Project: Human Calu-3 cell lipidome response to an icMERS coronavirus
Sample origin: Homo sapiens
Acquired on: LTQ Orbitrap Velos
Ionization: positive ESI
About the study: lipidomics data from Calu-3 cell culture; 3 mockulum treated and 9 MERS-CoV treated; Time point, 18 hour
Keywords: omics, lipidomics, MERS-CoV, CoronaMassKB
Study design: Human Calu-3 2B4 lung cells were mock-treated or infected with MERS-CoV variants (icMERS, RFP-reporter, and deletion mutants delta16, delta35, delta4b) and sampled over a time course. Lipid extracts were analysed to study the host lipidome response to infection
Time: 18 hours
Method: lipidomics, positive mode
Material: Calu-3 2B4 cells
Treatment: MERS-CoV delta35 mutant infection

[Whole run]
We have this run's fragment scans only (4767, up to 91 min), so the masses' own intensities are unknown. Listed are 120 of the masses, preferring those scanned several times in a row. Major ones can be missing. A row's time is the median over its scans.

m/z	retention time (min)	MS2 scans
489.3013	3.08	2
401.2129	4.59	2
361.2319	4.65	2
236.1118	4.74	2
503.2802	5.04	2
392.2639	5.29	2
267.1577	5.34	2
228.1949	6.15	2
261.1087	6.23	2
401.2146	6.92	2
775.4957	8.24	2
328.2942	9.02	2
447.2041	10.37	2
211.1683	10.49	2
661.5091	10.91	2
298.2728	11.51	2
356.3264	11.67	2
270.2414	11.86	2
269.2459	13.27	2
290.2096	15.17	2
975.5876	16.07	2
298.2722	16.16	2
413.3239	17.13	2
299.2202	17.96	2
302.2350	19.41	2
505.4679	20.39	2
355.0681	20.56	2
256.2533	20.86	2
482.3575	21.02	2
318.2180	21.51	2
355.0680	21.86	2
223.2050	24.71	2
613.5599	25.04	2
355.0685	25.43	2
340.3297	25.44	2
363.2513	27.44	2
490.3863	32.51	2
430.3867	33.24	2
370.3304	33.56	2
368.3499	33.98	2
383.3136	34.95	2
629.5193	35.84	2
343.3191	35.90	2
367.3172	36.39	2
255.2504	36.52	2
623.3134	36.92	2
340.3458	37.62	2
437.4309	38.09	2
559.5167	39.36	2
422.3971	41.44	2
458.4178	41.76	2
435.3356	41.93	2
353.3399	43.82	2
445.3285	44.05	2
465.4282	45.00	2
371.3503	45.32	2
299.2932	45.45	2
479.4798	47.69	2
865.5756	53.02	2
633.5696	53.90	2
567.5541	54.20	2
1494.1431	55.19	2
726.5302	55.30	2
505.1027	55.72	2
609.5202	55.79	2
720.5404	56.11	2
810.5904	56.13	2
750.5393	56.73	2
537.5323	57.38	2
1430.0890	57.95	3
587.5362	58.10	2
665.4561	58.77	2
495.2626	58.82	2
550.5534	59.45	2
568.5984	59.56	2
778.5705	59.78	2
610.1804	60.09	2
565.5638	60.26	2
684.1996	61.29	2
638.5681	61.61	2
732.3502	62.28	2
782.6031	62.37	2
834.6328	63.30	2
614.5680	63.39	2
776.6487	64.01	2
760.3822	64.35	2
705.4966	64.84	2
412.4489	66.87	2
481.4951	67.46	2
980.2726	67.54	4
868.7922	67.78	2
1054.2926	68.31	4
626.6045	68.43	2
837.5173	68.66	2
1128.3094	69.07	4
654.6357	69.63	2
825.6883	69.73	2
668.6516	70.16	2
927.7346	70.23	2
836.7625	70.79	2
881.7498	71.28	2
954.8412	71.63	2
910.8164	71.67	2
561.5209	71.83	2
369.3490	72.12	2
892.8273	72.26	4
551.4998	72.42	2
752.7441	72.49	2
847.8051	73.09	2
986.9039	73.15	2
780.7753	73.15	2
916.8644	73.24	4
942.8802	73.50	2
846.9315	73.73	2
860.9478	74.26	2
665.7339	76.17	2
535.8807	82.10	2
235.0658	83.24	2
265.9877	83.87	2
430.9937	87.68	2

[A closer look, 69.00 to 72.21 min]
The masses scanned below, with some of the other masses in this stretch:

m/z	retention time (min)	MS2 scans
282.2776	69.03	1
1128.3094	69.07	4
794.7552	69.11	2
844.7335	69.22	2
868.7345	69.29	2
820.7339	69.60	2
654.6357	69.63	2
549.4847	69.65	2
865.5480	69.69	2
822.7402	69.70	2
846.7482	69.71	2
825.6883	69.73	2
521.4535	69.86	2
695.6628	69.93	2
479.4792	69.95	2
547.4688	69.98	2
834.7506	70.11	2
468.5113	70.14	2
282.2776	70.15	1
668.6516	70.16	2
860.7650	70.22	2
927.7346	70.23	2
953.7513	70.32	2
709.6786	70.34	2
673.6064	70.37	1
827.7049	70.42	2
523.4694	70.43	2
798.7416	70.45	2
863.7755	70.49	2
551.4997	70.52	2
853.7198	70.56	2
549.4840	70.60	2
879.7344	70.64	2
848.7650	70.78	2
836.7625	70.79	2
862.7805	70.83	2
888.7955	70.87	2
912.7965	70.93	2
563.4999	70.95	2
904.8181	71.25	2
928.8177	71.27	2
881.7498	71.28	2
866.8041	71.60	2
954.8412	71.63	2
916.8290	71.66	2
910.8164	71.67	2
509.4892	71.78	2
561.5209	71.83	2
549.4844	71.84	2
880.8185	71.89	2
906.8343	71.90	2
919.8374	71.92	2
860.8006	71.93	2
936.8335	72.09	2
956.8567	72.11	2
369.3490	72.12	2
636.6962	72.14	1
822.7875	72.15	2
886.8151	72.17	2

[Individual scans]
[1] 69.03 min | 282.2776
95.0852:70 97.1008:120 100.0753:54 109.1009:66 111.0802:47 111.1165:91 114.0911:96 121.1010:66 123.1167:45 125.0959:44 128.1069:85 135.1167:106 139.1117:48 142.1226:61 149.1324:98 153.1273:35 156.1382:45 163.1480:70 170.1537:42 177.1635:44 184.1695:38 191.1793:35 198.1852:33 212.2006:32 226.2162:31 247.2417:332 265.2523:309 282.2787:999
FA 18:1 amide, C18H35NO, [M+H]+ (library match). (fatty acid amide).
Peak formulas, by exact mass:
- 95.0852 C7H11+
- 97.1008 C7H13+
- 100.0753 C5H10NO+
- 109.1009 C8H13+
- 111.0802 C7H11O+
- 111.1165 C8H15+
- 114.0911 C6H12NO+
- 121.1010 C9H13+
- 123.1167 C9H15+
- 125.0959 C8H13O+
- 128.1069 C7H14NO+
- 135.1167 C10H15+
- 139.1117 C9H15O+
- 142.1226 C8H16NO+
- 149.1324 C11H17+
- 153.1273 C10H17O+
- 156.1382 C9H18NO+
- 170.1537 C10H20NO+
- 184.1695 C11H22NO+ loss of C7H14
- 198.1852 C12H24NO+ loss of C6H12
- 212.2006 C13H26NO+ loss of C5H10
- 226.2162 C14H28NO+ loss of C4H8
- 247.2417 C18H31+ loss of H2O + NH3
- 265.2523 C18H33O+ loss of NH3
- 282.2787 C18H36NO+ (precursor)

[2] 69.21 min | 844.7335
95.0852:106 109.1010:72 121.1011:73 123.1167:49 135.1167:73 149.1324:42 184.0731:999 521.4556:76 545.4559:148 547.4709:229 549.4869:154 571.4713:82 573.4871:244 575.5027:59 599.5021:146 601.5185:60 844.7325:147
[M+NH4]+ of TG 50:4, C53H94O6 (rule-based lipid annotation).
Peak formulas, by exact mass:
- 95.0852 C7H11+
- 109.1010 C8H13+
- 121.1011 C9H13+
- 123.1167 C9H15+
- 135.1167 C10H15+
- 149.1324 C11H17+
- 521.4556 C33H61O4+
- 545.4559 C35H61O4+
- 547.4709 C35H63O4+
- 549.4869 C35H65O4+
- 571.4713 C37H63O4+
- 573.4871 C37H65O4+
- 575.5027 C37H67O4+
- 599.5021 C39H67O4+
- 601.5185 C39H69O4+
- 844.7325 C53H98NO6+ (precursor)

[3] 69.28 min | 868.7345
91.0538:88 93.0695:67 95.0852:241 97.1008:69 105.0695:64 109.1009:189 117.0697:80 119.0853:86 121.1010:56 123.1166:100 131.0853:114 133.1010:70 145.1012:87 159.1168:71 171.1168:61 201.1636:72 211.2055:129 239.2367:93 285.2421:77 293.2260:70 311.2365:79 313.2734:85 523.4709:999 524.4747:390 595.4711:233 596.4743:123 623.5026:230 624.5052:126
Level 3: TG 52:6 | C55H94O6 | [M+NH4]+.
Peak formulas, by exact mass:
- 91.0538 C7H7+
- 93.0695 C7H9+
- 95.0852 C7H11+
- 97.1008 C7H13+
- 105.0695 C8H9+
- 109.1009 C8H13+
- 117.0697 C9H9+
- 119.0853 C9H11+
- 121.1010 C9H13+
- 123.1166 C9H15+
- 131.0853 C10H11+
- 133.1010 C10H13+
- 145.1012 C11H13+
- 159.1168 C12H15+
- 171.1168 C13H15+
- 201.1636 C15H21+
- 211.2055 C14H27O+
- 239.2367 C16H31O+
- 285.2421 C17H33O3+
- 293.2260 C22H29+
- 311.2365 C22H31O+
- 313.2734 C19H37O3+
- 523.4709 C33H63O4+
- 595.4711 C39H63O4+
- 623.5026 C41H67O4+

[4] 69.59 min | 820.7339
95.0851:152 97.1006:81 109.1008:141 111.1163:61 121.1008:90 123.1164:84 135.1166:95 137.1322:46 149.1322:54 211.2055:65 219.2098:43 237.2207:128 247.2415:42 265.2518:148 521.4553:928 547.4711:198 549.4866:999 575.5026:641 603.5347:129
Lipid: TG 48:2 (C51H94O6, [M+NH4]+).
Peak formulas, by exact mass:
- 95.0851 C7H11+
- 97.1006 C7H13+
- 109.1008 C8H13+
- 111.1163 C8H15+
- 121.1008 C9H13+
- 123.1164 C9H15+
- 135.1166 C10H15+
- 137.1322 C10H17+
- 149.1322 C11H17+
- 211.2055 C14H27O+
- 219.2098 C16H27+
- 237.2207 C16H29O+
- 247.2415 C18H31+
- 265.2518 C18H33O+
- 521.4553 C33H61O4+
- 547.4711 C35H63O4+
- 549.4866 C35H65O4+
- 575.5026 C37H67O4+
- 603.5347 C39H71O4+

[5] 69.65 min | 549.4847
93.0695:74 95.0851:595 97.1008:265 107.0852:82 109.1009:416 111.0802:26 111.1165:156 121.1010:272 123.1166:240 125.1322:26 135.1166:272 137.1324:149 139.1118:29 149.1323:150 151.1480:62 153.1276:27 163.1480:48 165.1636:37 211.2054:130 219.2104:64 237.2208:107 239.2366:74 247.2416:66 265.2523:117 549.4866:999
Ion formula C35H65O4+; adduct and structure open.
Peak formulas, by exact mass:
- 93.0695 C7H9+
- 95.0851 C7H11+
- 97.1008 C7H13+
- 107.0852 C8H11+
- 109.1009 C8H13+
- 111.0802 C7H11O+
- 111.1165 C8H15+
- 121.1010 C9H13+
- 123.1166 C9H15+
- 125.1322 C9H17+
- 135.1166 C10H15+
- 137.1324 C10H17+
- 139.1118 C9H15O+
- 149.1323 C11H17+
- 151.1480 C11H19+
- 153.1276 C10H17O+
- 163.1480 C12H19+
- 165.1636 C12H21+
- 211.2054 C14H27O+
- 219.2104 C16H27+
- 237.2208 C16H29O+
- 239.2366 C16H31O+
- 247.2416 C18H31+
- 265.2523 C18H33O+
- 549.4866 C35H65O4+ (precursor)

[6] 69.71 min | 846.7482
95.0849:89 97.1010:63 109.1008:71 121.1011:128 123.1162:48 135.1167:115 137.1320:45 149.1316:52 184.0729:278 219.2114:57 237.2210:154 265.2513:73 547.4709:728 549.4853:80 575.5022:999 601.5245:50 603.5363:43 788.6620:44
Level 3: TG 50:3 | C53H96O6 | [M+NH4]+.
Peak formulas, by exact mass:
- 95.0849 C7H11+
- 97.1010 C7H13+
- 109.1008 C8H13+
- 121.1011 C9H13+
- 123.1162 C9H15+
- 135.1167 C10H15+
- 137.1320 C10H17+
- 149.1316 C11H17+
- 219.2114 C16H27+
- 237.2210 C16H29O+
- 265.2513 C18H33O+
- 547.4709 C35H63O4+
- 549.4853 C35H65O4+
- 575.5022 C37H67O4+
- 603.5363 C39H71O4+

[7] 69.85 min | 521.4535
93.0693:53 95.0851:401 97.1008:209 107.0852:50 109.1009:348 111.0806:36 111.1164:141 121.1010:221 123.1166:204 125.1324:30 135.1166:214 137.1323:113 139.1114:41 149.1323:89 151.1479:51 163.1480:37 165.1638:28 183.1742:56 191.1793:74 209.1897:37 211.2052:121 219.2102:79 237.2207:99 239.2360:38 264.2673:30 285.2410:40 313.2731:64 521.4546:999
C33H61O4+; most likely C33H62O5 as [M+H-H2O]+. No structure assigned. Class: Glycerolipids.
Peak formulas, by exact mass:
- 93.0693 C7H9+
- 95.0851 C7H11+
- 97.1008 C7H13+
- 107.0852 C8H11+
- 109.1009 C8H13+
- 111.0806 C7H11O+
- 111.1164 C8H15+
- 121.1010 C9H13+
- 123.1166 C9H15+
- 125.1324 C9H17+
- 135.1166 C10H15+
- 137.1323 C10H17+
- 139.1114 C9H15O+
- 149.1323 C11H17+
- 151.1479 C11H19+
- 163.1480 C12H19+
- 165.1638 C12H21+
- 183.1742 C12H23O+
- 191.1793 C14H23+
- 209.1897 C14H25O+
- 211.2052 C14H27O+
- 219.2102 C16H27+
- 237.2207 C16H29O+
- 239.2360 C16H31O+
- 285.2410 C17H33O3+
- 313.2731 C19H37O3+
- 521.4546 C33H61O4+ (precursor)

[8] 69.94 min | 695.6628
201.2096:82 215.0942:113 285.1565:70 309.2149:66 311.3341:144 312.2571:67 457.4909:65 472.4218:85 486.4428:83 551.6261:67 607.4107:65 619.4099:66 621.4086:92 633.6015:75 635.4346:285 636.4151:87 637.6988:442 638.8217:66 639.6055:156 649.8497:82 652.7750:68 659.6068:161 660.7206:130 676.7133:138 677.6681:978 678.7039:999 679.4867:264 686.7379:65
Tentative composition C43H87N2O4+. Another ion of the same compound would help confirm this.

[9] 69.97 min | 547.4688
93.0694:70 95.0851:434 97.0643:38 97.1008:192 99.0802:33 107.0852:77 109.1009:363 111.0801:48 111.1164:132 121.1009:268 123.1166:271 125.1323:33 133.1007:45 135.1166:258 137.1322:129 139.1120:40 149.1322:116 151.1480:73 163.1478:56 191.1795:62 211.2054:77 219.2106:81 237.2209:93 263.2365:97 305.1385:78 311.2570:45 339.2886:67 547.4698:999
Ion formula C35H63O4+; adduct and structure open.
Peak formulas, by exact mass:
- 93.0694 C7H9+
- 95.0851 C7H11+
- 97.0643 C6H9O+
- 97.1008 C7H13+
- 99.0802 C6H11O+
- 107.0852 C8H11+
- 109.1009 C8H13+
- 111.0801 C7H11O+
- 111.1164 C8H15+
- 121.1009 C9H13+
- 123.1166 C9H15+
- 125.1323 C9H17+
- 133.1007 C10H13+
- 135.1166 C10H15+
- 137.1322 C10H17+
- 139.1120 C9H15O+
- 149.1322 C11H17+
- 151.1480 C11H19+
- 163.1478 C12H19+
- 191.1795 C14H23+
- 211.2054 C14H27O+
- 219.2106 C16H27+
- 237.2209 C16H29O+
- 263.2365 C18H31O+
- 311.2570 C19H35O3+
- 339.2886 C21H39O3+
- 547.4698 C35H63O4+ (precursor)

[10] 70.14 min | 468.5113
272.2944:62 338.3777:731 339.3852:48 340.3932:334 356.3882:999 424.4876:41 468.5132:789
C31H66NO+; most likely C31H66NO as [M]+. No structure assigned.
Peak formulas, by exact mass:
- 272.2944 C17H38NO+
- 338.3777 C23H48N+
- 340.3932 C23H50N+
- 356.3882 C23H50NO+
- 424.4876 C29H62N+ loss of C2H4O
- 468.5132 C31H66NO+ (precursor)

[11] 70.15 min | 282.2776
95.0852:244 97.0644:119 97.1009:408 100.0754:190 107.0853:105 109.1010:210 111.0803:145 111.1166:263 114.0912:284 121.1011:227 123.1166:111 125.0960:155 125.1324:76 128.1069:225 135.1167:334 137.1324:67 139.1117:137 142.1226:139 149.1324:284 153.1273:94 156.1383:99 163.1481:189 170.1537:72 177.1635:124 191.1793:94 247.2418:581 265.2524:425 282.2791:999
FA 18:1 amide, C18H35NO, [M+H]+ (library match).
Peak formulas, by exact mass:
- 95.0852 C7H11+
- 97.0644 C6H9O+
- 97.1009 C7H13+
- 100.0754 C5H10NO+
- 107.0853 C8H11+
- 109.1010 C8H13+
- 111.0803 C7H11O+
- 111.1166 C8H15+
- 114.0912 C6H12NO+
- 121.1011 C9H13+
- 123.1166 C9H15+
- 125.0960 C8H13O+
- 125.1324 C9H17+
- 128.1069 C7H14NO+
- 135.1167 C10H15+
- 137.1324 C10H17+
- 139.1117 C9H15O+
- 142.1226 C8H16NO+
- 149.1324 C11H17+
- 153.1273 C10H17O+
- 156.1383 C9H18NO+
- 170.1537 C10H20NO+
- 247.2418 C18H31+ loss of H2O + NH3
- 265.2524 C18H33O+ loss of NH3
- 282.2791 C18H36NO+ (precursor)

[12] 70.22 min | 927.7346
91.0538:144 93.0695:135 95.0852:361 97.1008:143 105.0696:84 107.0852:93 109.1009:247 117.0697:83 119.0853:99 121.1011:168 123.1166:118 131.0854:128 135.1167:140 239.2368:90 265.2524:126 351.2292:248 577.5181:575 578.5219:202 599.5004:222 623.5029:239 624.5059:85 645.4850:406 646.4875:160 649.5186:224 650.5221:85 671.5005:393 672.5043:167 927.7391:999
Tentative composition C59H100NaO6+.
Peak formulas, by exact mass:
- 91.0538 C7H7+
- 93.0695 C7H9+
- 95.0852 C7H11+
- 97.1008 C7H13+
- 105.0696 C8H9+
- 107.0852 C8H11+
- 109.1009 C8H13+
- 117.0697 C9H9+
- 119.0853 C9H11+
- 121.1011 C9H13+
- 123.1166 C9H15+
- 131.0854 C10H11+
- 135.1167 C10H15+
- 239.2368 C16H31O+
- 265.2524 C18H33O+
- 351.2292 C22H32NaO2+
- 671.5005 C43H68NaO4+
- 927.7391 C59H100NaO6+ (precursor)

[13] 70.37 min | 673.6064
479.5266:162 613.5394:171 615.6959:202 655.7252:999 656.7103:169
Reads as inorganic or metal-containing ion.

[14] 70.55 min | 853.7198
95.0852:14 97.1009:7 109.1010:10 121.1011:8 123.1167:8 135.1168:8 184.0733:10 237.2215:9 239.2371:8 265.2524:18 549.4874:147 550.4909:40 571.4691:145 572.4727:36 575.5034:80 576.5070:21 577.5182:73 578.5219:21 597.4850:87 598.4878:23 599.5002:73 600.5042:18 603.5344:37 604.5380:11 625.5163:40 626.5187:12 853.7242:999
C53H98NaO6+; most likely C53H98O6 as [M+Na]+. No structure assigned. Class: Glycerolipids.
Peak formulas, by exact mass:
- 95.0852 C7H11+
- 97.1009 C7H13+
- 109.1010 C8H13+
- 121.1011 C9H13+
- 123.1167 C9H15+
- 135.1168 C10H15+
- 237.2215 C16H29O+
- 239.2371 C16H31O+
- 265.2524 C18H33O+
- 549.4874 C35H65O4+
- 575.5034 C37H67O4+
- 597.4850 C37H66NaO4+
- 603.5344 C39H71O4+
- 625.5163 C39H70NaO4+
- 853.7242 C53H98NaO6+ (precursor)

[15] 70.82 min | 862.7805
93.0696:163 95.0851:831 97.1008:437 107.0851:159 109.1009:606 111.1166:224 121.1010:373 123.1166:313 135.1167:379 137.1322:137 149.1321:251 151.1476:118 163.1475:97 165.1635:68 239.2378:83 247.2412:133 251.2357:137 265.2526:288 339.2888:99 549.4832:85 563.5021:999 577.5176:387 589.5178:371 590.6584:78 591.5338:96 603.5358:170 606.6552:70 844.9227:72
Lipid: TG 51:2 (C54H100O6, [M+NH4]+).
Peak formulas, by exact mass:
- 93.0696 C7H9+
- 95.0851 C7H11+
- 97.1008 C7H13+
- 107.0851 C8H11+
- 109.1009 C8H13+
- 111.1166 C8H15+
- 121.1010 C9H13+
- 123.1166 C9H15+
- 135.1167 C10H15+
- 137.1322 C10H17+
- 149.1321 C11H17+
- 151.1476 C11H19+
- 163.1475 C12H19+
- 165.1635 C12H21+
- 247.2412 C18H31+
- 251.2357 C17H31O+
- 265.2526 C18H33O+
- 339.2888 C21H39O3+
- 563.5021 C36H67O4+
- 577.5176 C37H69O4+
- 589.5178 C38H69O4+
- 590.6584 C41H84N+
- 591.5338 C38H71O4+
- 603.5358 C39H71O4+
- 606.6552 C41H84NO+

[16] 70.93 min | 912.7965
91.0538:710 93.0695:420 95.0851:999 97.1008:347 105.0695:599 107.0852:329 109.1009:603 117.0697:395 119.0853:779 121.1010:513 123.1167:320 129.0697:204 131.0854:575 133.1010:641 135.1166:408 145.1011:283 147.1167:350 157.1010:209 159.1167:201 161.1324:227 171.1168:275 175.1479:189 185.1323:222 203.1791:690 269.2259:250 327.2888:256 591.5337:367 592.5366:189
C58H106NO6+; most likely C58H102O6 as [M+NH4]+. No structure assigned. Class: Glycerolipids.
Peak formulas, by exact mass:
- 91.0538 C7H7+
- 93.0695 C7H9+
- 95.0851 C7H11+
- 97.1008 C7H13+
- 105.0695 C8H9+
- 107.0852 C8H11+
- 109.1009 C8H13+
- 117.0697 C9H9+
- 119.0853 C9H11+
- 121.1010 C9H13+
- 123.1167 C9H15+
- 129.0697 C10H9+
- 131.0854 C10H11+
- 133.1010 C10H13+
- 135.1166 C10H15+
- 145.1011 C11H13+
- 147.1167 C11H15+
- 157.1010 C12H13+
- 159.1167 C12H15+
- 161.1324 C12H17+
- 171.1168 C13H15+
- 175.1479 C13H19+
- 185.1323 C14H17+
- 203.1791 C15H23+
- 269.2259 C20H29+
- 327.2888 C20H39O3+
- 591.5337 C38H71O4+

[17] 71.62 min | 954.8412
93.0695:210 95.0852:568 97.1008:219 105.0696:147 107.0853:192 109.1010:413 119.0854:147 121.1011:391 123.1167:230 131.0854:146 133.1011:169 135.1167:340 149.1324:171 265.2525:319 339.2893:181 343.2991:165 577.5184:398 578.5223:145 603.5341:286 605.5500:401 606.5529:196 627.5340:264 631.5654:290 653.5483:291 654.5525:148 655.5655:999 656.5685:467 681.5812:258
triacylglycerol; TG 58:5; C61H108O6; [M+NH4]+.
Peak formulas, by exact mass:
- 93.0695 C7H9+
- 95.0852 C7H11+
- 97.1008 C7H13+
- 105.0696 C8H9+
- 107.0853 C8H11+
- 109.1010 C8H13+
- 119.0854 C9H11+
- 121.1011 C9H13+
- 123.1167 C9H15+
- 131.0854 C10H11+
- 133.1011 C10H13+
- 135.1167 C10H15+
- 149.1324 C11H17+
- 265.2525 C18H33O+
- 339.2893 C21H39O3+
- 343.2991 C24H39O+
- 577.5184 C37H69O4+
- 603.5341 C39H71O4+
- 605.5500 C39H73O4+
- 627.5340 C41H71O4+
- 631.5654 C41H75O4+
- 653.5483 C43H73O4+
- 655.5655 C43H75O4+
- 681.5812 C45H77O4+

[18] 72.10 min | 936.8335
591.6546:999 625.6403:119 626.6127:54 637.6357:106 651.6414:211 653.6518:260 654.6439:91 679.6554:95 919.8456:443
Tentative composition C61H110NO5+. This scan alone may not settle the call.

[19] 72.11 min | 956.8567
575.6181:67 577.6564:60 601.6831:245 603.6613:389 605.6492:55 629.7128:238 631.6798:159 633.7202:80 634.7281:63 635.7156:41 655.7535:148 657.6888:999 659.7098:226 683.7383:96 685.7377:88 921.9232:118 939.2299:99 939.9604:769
Tentative composition C61H114NO6+.

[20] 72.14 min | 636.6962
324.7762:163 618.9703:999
Reads as inorganic or metal-containing ion.

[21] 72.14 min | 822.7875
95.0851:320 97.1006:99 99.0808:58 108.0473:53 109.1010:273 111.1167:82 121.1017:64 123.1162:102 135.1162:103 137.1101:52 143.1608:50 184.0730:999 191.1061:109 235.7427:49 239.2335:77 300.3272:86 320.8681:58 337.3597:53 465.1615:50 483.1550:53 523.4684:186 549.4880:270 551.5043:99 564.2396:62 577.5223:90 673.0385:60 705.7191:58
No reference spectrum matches. No formula scored well. By mass alone: 135.1162 C10H15+, 123.1162 C9H15+, 111.1167 C8H15+, 109.1010 C8H13+, 99.0808 C6H11O+, 97.1006 C7H13+, 95.0851 C7H11+.

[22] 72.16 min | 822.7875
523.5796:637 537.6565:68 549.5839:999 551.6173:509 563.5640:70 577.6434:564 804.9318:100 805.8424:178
Tentative composition C52H104NO5+.
Peak formulas, by exact mass:
- 523.5796 C36H75O+

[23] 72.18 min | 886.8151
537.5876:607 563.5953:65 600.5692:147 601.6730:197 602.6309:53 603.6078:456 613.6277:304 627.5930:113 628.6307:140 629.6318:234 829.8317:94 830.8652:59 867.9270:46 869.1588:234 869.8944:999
Tentative composition C57H108NO5+. This scan alone may not settle the call.

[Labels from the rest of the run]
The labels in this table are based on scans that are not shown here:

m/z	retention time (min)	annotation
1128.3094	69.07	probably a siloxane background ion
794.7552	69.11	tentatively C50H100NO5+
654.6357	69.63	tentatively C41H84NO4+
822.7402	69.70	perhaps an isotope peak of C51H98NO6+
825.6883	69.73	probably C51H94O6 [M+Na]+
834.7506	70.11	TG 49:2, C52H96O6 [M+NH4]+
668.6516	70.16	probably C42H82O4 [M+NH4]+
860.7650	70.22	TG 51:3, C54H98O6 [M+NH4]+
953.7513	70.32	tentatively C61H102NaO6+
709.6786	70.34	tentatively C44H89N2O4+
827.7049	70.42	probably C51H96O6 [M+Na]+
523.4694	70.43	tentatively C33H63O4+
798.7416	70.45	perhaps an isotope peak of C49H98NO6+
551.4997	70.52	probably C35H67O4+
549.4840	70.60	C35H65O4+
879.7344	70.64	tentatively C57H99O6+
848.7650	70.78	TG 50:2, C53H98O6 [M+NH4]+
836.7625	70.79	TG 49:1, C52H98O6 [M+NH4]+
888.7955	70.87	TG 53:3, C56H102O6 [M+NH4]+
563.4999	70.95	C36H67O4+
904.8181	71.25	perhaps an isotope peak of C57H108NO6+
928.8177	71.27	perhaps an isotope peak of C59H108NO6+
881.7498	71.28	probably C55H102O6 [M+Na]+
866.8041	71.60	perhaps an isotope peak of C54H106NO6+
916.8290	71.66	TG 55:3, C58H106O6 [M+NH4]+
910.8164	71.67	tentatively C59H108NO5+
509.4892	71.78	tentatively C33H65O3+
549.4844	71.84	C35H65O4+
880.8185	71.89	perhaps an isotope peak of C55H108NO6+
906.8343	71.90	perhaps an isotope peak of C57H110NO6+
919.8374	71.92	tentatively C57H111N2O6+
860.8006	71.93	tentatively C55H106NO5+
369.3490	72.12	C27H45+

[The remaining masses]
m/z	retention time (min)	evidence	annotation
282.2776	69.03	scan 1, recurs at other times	putatively FA 18:1 amide, C18H35NO [M+H]+, usually a lab contaminant (perhaps background, or a peak's tail)
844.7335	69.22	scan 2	TG 50:4, C53H94O6 [M+NH4]+
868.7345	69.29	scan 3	TG 52:6, C55H94O6 [M+NH4]+
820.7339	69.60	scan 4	TG 48:2, C51H94O6 [M+NH4]+
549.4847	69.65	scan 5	C35H65O4+
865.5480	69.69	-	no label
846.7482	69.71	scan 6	TG 50:3, C53H96O6 [M+NH4]+
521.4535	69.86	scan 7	probably C33H62O5 [M+H-H2O]+
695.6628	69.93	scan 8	tentatively C43H87N2O4+
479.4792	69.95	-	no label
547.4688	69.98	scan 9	C35H63O4+
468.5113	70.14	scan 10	probably C31H66NO [M]+
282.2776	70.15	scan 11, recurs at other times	putatively FA 18:1 amide, C18H35NO [M+H]+, usually a lab contaminant (perhaps background, or a peak's tail)
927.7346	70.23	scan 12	tentatively C59H100NaO6+
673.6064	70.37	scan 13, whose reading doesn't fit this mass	no label
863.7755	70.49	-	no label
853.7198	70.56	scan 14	probably C53H98O6 [M+Na]+
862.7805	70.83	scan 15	TG 51:2, C54H100O6 [M+NH4]+
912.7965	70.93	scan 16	probably C58H102O6 [M+NH4]+
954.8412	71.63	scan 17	TG 58:5, C61H108O6 [M+NH4]+
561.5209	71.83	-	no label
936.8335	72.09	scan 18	tentatively C61H110NO5+
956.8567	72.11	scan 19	tentatively C61H114NO6+
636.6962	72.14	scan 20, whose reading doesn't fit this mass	no label
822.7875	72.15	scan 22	tentatively C52H104NO5+
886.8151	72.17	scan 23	tentatively C57H108NO5+